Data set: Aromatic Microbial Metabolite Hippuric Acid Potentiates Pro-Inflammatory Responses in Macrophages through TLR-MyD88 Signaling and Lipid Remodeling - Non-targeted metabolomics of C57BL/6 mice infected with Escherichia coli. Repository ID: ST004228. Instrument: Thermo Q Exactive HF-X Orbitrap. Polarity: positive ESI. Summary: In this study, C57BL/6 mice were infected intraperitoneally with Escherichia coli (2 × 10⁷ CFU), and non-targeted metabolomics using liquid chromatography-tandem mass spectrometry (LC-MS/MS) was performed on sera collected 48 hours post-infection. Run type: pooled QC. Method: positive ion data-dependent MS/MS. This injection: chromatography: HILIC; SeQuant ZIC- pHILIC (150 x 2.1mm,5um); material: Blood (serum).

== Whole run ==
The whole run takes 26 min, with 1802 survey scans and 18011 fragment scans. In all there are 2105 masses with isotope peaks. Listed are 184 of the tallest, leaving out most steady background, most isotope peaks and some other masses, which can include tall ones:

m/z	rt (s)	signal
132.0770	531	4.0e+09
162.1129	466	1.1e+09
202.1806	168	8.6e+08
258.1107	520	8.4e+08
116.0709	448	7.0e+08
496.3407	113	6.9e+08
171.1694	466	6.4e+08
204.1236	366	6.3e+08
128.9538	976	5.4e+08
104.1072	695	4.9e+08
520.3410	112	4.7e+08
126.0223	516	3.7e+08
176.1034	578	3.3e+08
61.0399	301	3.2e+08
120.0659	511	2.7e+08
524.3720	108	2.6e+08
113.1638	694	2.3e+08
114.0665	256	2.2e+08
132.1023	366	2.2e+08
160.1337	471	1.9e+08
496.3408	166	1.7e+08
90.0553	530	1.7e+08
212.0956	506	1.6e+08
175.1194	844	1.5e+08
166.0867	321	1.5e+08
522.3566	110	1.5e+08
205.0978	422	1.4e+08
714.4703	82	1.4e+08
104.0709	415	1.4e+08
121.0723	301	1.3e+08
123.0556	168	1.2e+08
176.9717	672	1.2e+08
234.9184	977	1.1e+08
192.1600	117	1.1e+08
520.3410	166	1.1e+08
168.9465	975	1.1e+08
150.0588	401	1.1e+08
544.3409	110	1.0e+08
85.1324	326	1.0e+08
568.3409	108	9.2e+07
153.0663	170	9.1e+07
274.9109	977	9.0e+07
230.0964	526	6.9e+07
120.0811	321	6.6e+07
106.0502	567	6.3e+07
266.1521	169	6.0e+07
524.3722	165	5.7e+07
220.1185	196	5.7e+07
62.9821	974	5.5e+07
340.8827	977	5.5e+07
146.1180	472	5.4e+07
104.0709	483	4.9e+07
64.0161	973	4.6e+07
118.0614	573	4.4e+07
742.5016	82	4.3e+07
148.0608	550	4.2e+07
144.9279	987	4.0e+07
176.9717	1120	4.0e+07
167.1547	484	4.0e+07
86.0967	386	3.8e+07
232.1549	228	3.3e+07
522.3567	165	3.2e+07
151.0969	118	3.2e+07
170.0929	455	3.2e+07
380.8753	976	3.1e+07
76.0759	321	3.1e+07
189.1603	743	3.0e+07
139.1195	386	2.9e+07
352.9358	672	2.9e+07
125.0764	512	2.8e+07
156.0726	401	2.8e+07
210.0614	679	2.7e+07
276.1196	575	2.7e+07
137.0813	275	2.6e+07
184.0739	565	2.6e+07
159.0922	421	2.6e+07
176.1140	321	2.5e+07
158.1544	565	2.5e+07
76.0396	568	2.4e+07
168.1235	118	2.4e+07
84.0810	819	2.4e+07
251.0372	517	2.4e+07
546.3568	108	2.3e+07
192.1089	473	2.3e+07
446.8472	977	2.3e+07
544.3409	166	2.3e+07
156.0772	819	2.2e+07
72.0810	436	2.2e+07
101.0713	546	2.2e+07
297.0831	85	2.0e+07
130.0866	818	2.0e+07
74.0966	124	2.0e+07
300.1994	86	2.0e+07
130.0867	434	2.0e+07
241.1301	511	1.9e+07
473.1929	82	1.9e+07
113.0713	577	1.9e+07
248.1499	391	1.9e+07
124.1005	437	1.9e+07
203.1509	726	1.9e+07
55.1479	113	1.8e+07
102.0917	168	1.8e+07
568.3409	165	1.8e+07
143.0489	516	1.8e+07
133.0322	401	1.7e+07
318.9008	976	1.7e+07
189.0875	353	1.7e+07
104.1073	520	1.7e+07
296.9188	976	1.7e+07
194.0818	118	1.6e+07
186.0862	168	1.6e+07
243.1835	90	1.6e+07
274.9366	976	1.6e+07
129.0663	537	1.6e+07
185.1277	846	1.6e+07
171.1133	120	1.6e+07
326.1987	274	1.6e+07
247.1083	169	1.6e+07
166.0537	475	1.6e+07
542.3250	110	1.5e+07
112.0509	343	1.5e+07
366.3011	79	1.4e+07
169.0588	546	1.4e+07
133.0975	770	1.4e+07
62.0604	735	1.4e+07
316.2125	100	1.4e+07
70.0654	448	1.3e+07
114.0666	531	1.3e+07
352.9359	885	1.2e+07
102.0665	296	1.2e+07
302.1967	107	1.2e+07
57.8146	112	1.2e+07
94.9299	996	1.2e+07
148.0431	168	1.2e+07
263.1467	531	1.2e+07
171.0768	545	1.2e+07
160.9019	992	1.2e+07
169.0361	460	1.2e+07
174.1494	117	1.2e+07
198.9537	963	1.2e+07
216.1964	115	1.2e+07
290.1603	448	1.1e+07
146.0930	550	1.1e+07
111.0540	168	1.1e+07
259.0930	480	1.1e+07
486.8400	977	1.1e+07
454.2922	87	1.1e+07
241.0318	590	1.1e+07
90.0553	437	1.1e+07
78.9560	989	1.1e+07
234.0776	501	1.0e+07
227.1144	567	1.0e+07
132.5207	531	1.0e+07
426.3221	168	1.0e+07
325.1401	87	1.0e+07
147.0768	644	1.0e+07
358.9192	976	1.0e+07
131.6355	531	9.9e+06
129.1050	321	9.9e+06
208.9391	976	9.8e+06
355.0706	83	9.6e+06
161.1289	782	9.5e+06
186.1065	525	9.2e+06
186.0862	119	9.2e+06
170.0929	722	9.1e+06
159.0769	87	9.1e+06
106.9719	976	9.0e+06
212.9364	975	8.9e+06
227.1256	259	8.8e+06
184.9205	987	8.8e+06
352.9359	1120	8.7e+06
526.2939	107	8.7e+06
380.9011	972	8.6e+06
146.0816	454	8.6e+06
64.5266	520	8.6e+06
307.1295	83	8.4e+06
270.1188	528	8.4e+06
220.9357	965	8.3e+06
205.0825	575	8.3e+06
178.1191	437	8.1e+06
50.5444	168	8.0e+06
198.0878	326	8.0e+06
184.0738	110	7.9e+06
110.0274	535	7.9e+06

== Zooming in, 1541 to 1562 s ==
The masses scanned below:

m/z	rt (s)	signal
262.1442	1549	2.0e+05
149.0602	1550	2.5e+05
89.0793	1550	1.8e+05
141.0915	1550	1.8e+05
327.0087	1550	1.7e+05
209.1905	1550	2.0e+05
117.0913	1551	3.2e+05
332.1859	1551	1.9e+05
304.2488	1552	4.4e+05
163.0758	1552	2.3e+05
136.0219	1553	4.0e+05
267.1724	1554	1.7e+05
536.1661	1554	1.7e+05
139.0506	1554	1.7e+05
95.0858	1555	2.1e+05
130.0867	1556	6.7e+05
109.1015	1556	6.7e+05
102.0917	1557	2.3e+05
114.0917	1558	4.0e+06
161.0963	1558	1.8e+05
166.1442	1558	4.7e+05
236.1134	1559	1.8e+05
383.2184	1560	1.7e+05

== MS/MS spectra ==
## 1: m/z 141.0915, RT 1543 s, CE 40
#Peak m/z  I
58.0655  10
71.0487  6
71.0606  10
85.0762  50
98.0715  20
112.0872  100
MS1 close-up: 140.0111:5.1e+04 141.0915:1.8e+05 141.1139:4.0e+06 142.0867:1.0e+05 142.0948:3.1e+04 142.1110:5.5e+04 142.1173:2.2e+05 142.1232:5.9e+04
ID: C8H13O2+; most likely C8H12O2 as [M+H]+. No structure assigned. The spectrum may be mixed.

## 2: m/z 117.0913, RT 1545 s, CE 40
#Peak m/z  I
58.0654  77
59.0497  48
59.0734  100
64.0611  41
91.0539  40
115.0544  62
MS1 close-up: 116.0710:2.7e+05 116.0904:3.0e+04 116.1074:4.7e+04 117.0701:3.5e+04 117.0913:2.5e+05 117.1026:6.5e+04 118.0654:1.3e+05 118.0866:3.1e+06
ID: Tentative composition C6H13O2+. Possibly formed in the source. Some main peaks are unassigned, so the spectrum may be mixed.

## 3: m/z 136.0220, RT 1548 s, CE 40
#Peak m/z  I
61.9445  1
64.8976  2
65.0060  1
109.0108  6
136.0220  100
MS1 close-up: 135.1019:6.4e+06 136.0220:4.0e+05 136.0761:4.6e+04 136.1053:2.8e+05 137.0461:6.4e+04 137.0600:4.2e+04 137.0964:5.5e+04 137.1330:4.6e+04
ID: Composition C7H6NS+; not identified further. (p = 0.92).
Peaks: 136.0220 C7H6NS+ precursor; 109.0108 C6H5S+ (loss of HCN)

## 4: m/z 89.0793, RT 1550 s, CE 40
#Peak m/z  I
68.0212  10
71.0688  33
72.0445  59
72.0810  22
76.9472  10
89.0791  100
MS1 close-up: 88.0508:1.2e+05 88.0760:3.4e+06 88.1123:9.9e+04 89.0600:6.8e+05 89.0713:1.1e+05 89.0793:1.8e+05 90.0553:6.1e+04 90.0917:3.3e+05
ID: Losses from the precursor: H2O to 71.0688. No confident formula. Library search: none. The spectrum may be mixed.

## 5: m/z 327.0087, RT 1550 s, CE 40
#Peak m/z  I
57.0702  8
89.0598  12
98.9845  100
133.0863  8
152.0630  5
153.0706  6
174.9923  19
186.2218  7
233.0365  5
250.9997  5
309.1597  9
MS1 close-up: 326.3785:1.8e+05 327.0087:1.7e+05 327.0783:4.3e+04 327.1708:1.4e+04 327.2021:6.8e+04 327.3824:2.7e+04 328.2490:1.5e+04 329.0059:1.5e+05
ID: Composition C9H19Cl3O4P+; not identified further. (p = 0.98).
Peaks: 57.0702 C4H9+
Structure candidates for C9H18Cl3O4P [M+H]+, most likely first: Tris(1-chloro-2-propyl)phosphate, CC(CCl)OP(=O)(OC(C)CCl)OC(C)CCl (0.28); bis(1-chloropropan-2-yl) 2-chloropropyl phosphate, CC(Cl)COP(=O)(OC(C)CCl)OC(C)CCl (0.05); Tris(2-chloropropyl) phosphate, CC(Cl)COP(=O)(OCC(C)Cl)OCC(C)Cl (0.04); other (0.63)

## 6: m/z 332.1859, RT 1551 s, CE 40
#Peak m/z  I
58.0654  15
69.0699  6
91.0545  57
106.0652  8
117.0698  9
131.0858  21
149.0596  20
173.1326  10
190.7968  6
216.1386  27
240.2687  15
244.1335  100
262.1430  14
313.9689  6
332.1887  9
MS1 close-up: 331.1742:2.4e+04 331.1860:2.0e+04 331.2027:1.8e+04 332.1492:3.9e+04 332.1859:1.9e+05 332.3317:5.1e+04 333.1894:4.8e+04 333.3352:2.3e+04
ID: Composition C19H26NO4+; not identified further. (p = 0.95).
Peaks: 332.1887 C19H26NO4+ precursor; 244.1335 C15H18NO2+ (loss of C4H8O2); 216.1386 C14H18NO+; 173.1326 C13H17+; 149.0596 C9H9O2+; 131.0858 C10H11+; 117.0698 C9H9+; 106.0652 C7H8N+; 91.0545 C7H7+; 69.0699 C5H9+; 58.0654 C3H8N+

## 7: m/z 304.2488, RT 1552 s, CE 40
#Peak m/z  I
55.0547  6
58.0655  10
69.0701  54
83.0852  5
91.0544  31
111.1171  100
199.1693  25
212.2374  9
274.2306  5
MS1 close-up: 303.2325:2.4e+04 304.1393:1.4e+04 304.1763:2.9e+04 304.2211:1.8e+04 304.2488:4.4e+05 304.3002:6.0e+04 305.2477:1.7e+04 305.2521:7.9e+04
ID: Composition C16H34NO4+; not identified further. (p = 0.99).
Peaks: 212.2374 C14H30N+ (loss of C2H4O4); 199.1693 C12H23O2+; 111.1171 C8H15+; 91.0544 C7H7+; 83.0852 C6H11+; 69.0701 C5H9+; 55.0547 C4H7+

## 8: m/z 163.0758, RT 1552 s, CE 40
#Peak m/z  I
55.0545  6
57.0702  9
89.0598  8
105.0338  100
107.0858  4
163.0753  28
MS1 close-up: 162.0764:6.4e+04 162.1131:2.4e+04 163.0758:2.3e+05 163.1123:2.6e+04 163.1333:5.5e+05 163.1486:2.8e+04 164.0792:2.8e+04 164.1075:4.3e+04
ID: Composition C10H11O2+; not identified further. (p = 1.00).
Peaks: 163.0753 C10H11O2+ precursor; 107.0858 C8H11+ (loss of C2O2); 105.0338 C7H5O+ (loss of C3H6O); 55.0545 C4H7+
Structure candidates for C10H10O2 [M+H]+, most likely first: Benzoylacetone, CC(=O)CC(=O)c1ccccc1 (0.48); Allyl benzoate, C=CCOC(=O)c1ccccc1 (0.10); other (0.42)

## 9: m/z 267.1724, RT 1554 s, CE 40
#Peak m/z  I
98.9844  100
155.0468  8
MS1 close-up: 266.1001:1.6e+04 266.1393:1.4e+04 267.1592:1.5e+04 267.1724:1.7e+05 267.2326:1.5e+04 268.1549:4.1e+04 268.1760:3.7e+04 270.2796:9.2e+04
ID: Best structure, with high confidence: Tributyl phosphate, CCCCOP(=O)(OCCCC)OCCCC (C12H27O4P, [M+H]+). (p = 0.91). Class: Organic phosphoric acids and derivatives.
Peaks: 155.0468 C4H12O4P+; 98.9844 H4O4P+
Structure candidates for C12H27O4P [M+H]+, most likely first: Tributyl phosphate, CCCCOP(=O)(OCCCC)OCCCC (0.91); other (0.09)

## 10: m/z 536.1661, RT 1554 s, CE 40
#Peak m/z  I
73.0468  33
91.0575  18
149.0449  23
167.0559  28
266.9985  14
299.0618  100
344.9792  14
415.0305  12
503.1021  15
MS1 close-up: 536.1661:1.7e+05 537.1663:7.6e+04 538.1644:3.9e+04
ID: Likely siloxane background ion. (p = 0.95)

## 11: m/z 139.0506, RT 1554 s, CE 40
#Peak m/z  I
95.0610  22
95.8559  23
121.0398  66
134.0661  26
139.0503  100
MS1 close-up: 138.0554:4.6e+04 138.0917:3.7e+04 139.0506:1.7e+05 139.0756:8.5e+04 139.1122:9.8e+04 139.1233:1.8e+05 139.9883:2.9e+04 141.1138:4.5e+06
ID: Tentatively Urocanic acid, O=C(O)C=Cc1cnc[nH]1 or a related isomer (C6H6N2O2, [M+H]+). (p = 0.62) The spectrum may be mixed.
Peaks: 139.0503 C6H7N2O2+ precursor; 121.0398 C6H5N2O+ (loss of H2O); 95.0610 C5H7N2+ (loss of CO2)
Structure candidates for C6H6N2O2 [M+H]+, most likely first: Urocanic acid, O=C(O)C=Cc1cnc[nH]1 (0.48); 2-aminonicotinic acid, Nc1ncccc1C(=O)O (0.07); 4-aminonicotinic acid, Nc1ccncc1C(=O)O (0.05); other (0.40)

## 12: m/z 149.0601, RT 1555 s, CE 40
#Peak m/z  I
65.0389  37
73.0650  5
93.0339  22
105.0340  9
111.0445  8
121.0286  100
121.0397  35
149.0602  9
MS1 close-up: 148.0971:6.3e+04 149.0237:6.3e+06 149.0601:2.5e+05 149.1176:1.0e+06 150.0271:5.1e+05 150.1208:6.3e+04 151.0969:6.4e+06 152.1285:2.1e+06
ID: Composition C9H9O2+; not identified further. (p = 1.00).
Peaks: 149.0602 C9H9O2+ precursor; 121.0286 C7H5O2+ (loss of C2H4); 111.0445 C6H7O2+ (loss of C3H2); 105.0340 C7H5O+ (loss of C2H4O); 93.0339 C6H5O+ (loss of C3H4O); 65.0389 C5H5+ (loss of C4H4O2)

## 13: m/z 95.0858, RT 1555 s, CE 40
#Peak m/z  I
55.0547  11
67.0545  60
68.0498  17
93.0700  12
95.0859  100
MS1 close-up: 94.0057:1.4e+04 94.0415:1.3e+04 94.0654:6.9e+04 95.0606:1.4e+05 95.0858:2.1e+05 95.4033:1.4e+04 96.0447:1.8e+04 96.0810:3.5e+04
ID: Composition C7H11+; not identified further. (p = 0.99).
Peaks: 95.0859 C7H11+ precursor; 67.0545 C5H7+ (loss of C2H4); 55.0547 C4H7+ (loss of C3H4)

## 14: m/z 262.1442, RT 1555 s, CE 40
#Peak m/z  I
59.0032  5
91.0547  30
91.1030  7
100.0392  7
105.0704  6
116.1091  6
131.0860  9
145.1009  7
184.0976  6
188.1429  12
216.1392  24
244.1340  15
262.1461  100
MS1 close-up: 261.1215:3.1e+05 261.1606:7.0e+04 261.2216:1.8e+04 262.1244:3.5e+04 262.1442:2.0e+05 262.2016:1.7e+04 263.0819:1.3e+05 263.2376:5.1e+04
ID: C15H20NO3+; most likely C15H19NO3 as [M+H]+. No structure assigned. (p = 0.91).
Peaks: 262.1461 C15H20NO3+ precursor; 244.1340 C15H18NO2+ (loss of H2O); 216.1392 C14H18NO+ (loss of CH2O2); 184.0976 C9H14NO3+ (loss of C6H6); 145.1009 C11H13+; 131.0860 C10H11+; 105.0704 C8H9+; 100.0392 C4H6NO2+; 91.0547 C7H7+

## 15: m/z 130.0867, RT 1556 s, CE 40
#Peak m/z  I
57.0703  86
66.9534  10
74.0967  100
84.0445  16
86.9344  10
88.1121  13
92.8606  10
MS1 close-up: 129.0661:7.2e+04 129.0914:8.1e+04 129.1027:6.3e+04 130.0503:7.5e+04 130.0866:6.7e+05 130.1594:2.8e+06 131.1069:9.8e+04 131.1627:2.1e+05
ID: C6H12NO2+; most likely C6H11NO2 as [M+H]+. No structure assigned. (p = 0.94).
Peaks: 84.0445 C4H6NO+ (loss of C2H6O); 74.0967 C4H12N+ (loss of C2O2); 57.0703 C4H9+ (loss of C2H3NO2)
Structure candidates for C6H11NO2 [M+H]+, most likely first: Pipecolic acid, O=C(O)C1CCCCN1 (0.37); N-(2-methylpropyl)-2-oxoacetamide, CC(C)CNC(=O)C=O (0.04); other (0.59)

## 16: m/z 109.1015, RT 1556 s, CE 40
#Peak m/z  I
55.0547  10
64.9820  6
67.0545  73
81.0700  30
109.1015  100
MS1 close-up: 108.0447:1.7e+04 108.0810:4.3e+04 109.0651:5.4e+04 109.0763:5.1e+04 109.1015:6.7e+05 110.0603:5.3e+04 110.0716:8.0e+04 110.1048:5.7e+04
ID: Composition C8H13+; not identified further. (p = 1.00).
Peaks: 109.1015 C8H13+ precursor; 81.0700 C6H9+ (loss of C2H4); 67.0545 C5H7+ (loss of C3H6); 55.0547 C4H7+ (loss of C4H6)

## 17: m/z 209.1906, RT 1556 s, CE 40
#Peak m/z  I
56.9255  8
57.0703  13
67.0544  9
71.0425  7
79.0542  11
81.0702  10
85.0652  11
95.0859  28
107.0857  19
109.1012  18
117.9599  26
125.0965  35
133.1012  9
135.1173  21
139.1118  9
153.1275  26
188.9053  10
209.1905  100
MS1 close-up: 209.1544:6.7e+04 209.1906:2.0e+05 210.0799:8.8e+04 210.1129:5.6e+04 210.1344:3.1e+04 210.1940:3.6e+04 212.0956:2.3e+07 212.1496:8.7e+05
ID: Composition C14H25O+; not identified further. (p = 1.00).
Peaks: 209.1905 C14H25O+ precursor; 153.1275 C10H17O+ (loss of C4H8); 139.1118 C9H15O+ (loss of C5H10); 135.1173 C10H15+ (loss of C4H10O); 125.0965 C8H13O+ (loss of C6H12); 109.1012 C8H13+; 107.0857 C8H11+; 95.0859 C7H11+; 85.0652 C5H9O+; 81.0702 C6H9+; 79.0542 C6H7+; 67.0544 C5H7+; 57.0703 C4H9+

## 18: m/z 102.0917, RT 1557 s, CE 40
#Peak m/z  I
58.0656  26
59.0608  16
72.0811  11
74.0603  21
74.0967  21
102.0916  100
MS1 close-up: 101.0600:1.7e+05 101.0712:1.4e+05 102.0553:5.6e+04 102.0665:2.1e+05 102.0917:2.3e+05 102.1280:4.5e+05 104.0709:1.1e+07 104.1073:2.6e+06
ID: Composition C5H12NO+; not identified further. (p = 1.00).
Peaks: 102.0916 C5H12NO+ precursor; 74.0967 C4H12N+ (loss of CO); 74.0603 C3H8NO+ (loss of C2H4); 72.0811 C4H10N+ (loss of CH2O); 58.0656 C3H8N+ (loss of C2H4O)

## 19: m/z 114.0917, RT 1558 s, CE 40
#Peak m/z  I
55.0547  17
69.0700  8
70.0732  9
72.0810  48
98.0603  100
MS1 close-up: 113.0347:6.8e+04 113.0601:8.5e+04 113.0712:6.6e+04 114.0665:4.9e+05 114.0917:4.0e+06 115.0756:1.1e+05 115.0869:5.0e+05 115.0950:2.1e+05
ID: Composition C6H12NO+; not identified further. (p = 0.99).
Peaks: 98.0603 C5H8NO+ (loss of CH4); 72.0810 C4H10N+ (loss of C2H2O); 69.0700 C5H9+ (loss of CH3NO); 55.0547 C4H7+ (loss of C2H5NO)

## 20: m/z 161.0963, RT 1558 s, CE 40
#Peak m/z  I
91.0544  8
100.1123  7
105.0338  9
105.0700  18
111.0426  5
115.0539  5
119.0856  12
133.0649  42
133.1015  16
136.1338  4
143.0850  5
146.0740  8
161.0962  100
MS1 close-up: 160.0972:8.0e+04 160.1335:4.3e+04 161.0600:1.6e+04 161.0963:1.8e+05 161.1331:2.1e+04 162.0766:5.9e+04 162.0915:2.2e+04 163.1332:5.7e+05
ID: Composition C11H13O+; not identified further. Possibly formed in the source. (p = 1.00).
Peaks: 161.0962 C11H13O+ precursor; 146.0740 C10H10O+•; 143.0850 C11H11+ (loss of H2O); 133.1015 C10H13+ (loss of CO); 133.0649 C9H9O+ (loss of C2H4); 119.0856 C9H11+ (loss of C2H2O); 115.0539 C9H7+ (loss of C2H6O); 105.0700 C8H9+ (loss of C3H4O); 105.0338 C7H5O+ (loss of C4H8); 91.0544 C7H7+ (loss of C4H6O)

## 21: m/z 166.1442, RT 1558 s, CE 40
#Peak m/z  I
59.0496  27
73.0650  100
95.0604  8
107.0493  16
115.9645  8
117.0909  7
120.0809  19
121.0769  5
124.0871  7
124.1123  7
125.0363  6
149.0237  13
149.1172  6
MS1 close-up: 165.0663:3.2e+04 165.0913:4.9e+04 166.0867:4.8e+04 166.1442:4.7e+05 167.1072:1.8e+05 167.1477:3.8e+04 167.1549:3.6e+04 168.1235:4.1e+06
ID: C7H20NO3+; most likely C7H16O3 as [M+NH4]+. No structure assigned. (p = 0.93). Class: Organooxygen compounds.
Peaks: 149.1172 C7H17O3+ (loss of NH3); 117.0909 C6H13O2+; 73.0650 C4H9O+; 59.0496 C3H7O+
Structure candidates for C7H16O3 [M+NH4]+, most likely first: 1-(1-methoxypropan-2-yloxy)propan-2-ol, COCC(C)OCC(C)O (0.14); 1-(2-methoxypropoxy)propan-2-ol, COC(C)COCC(C)O (0.04); 2-(1-methoxypropan-2-yloxy)propan-1-ol, COCC(C)OC(C)CO (0.04); 1-ethoxy-2-(2-methoxyethoxy)ethane, CCOCCOCCOC (0.03); other (0.75)

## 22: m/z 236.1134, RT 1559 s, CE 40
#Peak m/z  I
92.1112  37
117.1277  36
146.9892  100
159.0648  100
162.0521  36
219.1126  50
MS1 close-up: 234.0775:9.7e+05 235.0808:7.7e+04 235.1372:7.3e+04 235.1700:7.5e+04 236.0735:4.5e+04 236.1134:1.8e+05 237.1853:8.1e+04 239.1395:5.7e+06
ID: Tentative composition C9H18NO6+.

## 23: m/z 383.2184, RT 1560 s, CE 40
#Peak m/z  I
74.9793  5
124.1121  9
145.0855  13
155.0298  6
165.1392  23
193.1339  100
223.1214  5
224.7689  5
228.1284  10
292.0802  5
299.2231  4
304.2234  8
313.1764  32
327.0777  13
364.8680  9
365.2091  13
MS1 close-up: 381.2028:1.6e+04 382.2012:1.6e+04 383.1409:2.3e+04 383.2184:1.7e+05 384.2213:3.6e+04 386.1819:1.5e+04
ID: Losses from the precursor: H2O to 365.2091. Ranked ion formulas (unconfirmed): C19H31N2O6+ 0.96. The first would be C19H30N2O6 as [M+H]+. If C19H31N2O6+: assigned product ions: 365.2091 C19H29N2O5+, 313.1764 C15H25N2O5+, 299.2231 C17H31O4+, 193.1339 C11H17N2O+, 165.1392 C10H17N2+, 155.0298 C2H7N2O6+, 145.0855 C7H13O3+, 124.1121 C8H14N+. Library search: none.

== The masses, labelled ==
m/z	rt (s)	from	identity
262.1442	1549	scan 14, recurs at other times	probably C15H19NO3 [M+H]+ (perhaps background, or a peak's tail)
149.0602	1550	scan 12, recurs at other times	C9H9O2+ (perhaps background, or a peak's tail)
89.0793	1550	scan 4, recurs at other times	not assigned (perhaps background, or a peak's tail)
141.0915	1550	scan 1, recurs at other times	probably C8H12O2 [M+H]+ (the spectrum may be mixed) (perhaps background, or a peak's tail)
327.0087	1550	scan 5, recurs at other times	C9H19Cl3O4P+ (perhaps background, or a peak's tail)
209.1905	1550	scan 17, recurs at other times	C14H25O+ (perhaps background, or a peak's tail)
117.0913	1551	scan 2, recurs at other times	tentatively C6H13O2+ (the spectrum may be mixed) (perhaps background, or a peak's tail)
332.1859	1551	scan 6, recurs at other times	C19H26NO4+ (perhaps background, or a peak's tail)
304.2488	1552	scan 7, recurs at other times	C16H34NO4+ (perhaps background, or a peak's tail)
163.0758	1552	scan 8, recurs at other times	C10H11O2+ (perhaps background, or a peak's tail)
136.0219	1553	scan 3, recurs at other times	C7H6NS+ (perhaps background, or a peak's tail)
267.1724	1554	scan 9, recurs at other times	Tributyl phosphate, C12H27O4P [M+H]+, usually a lab contaminant (perhaps background, or a peak's tail)
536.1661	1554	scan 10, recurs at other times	probably a siloxane background ion (perhaps background, or a peak's tail)
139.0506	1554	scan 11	tentatively Urocanic acid or an isomer, C6H6N2O2 [M+H]+ (the spectrum may be mixed)
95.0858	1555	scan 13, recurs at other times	C7H11+ (perhaps background, or a peak's tail)
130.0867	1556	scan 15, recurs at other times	probably C6H11NO2 [M+H]+ (perhaps background, or a peak's tail)
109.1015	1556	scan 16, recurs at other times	C8H13+ (perhaps background, or a peak's tail)
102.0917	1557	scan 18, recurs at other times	C5H12NO+ (perhaps background, or a peak's tail)
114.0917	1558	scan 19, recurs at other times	C6H12NO+ (perhaps background, or a peak's tail)
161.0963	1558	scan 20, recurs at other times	C11H13O+ (perhaps background, or a peak's tail)
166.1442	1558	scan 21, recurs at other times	probably C7H16O3 [M+NH4]+ (perhaps background, or a peak's tail)
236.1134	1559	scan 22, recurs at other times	tentatively C9H18NO6+ (perhaps background, or a peak's tail)
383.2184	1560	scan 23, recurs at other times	not assigned (perhaps background, or a peak's tail)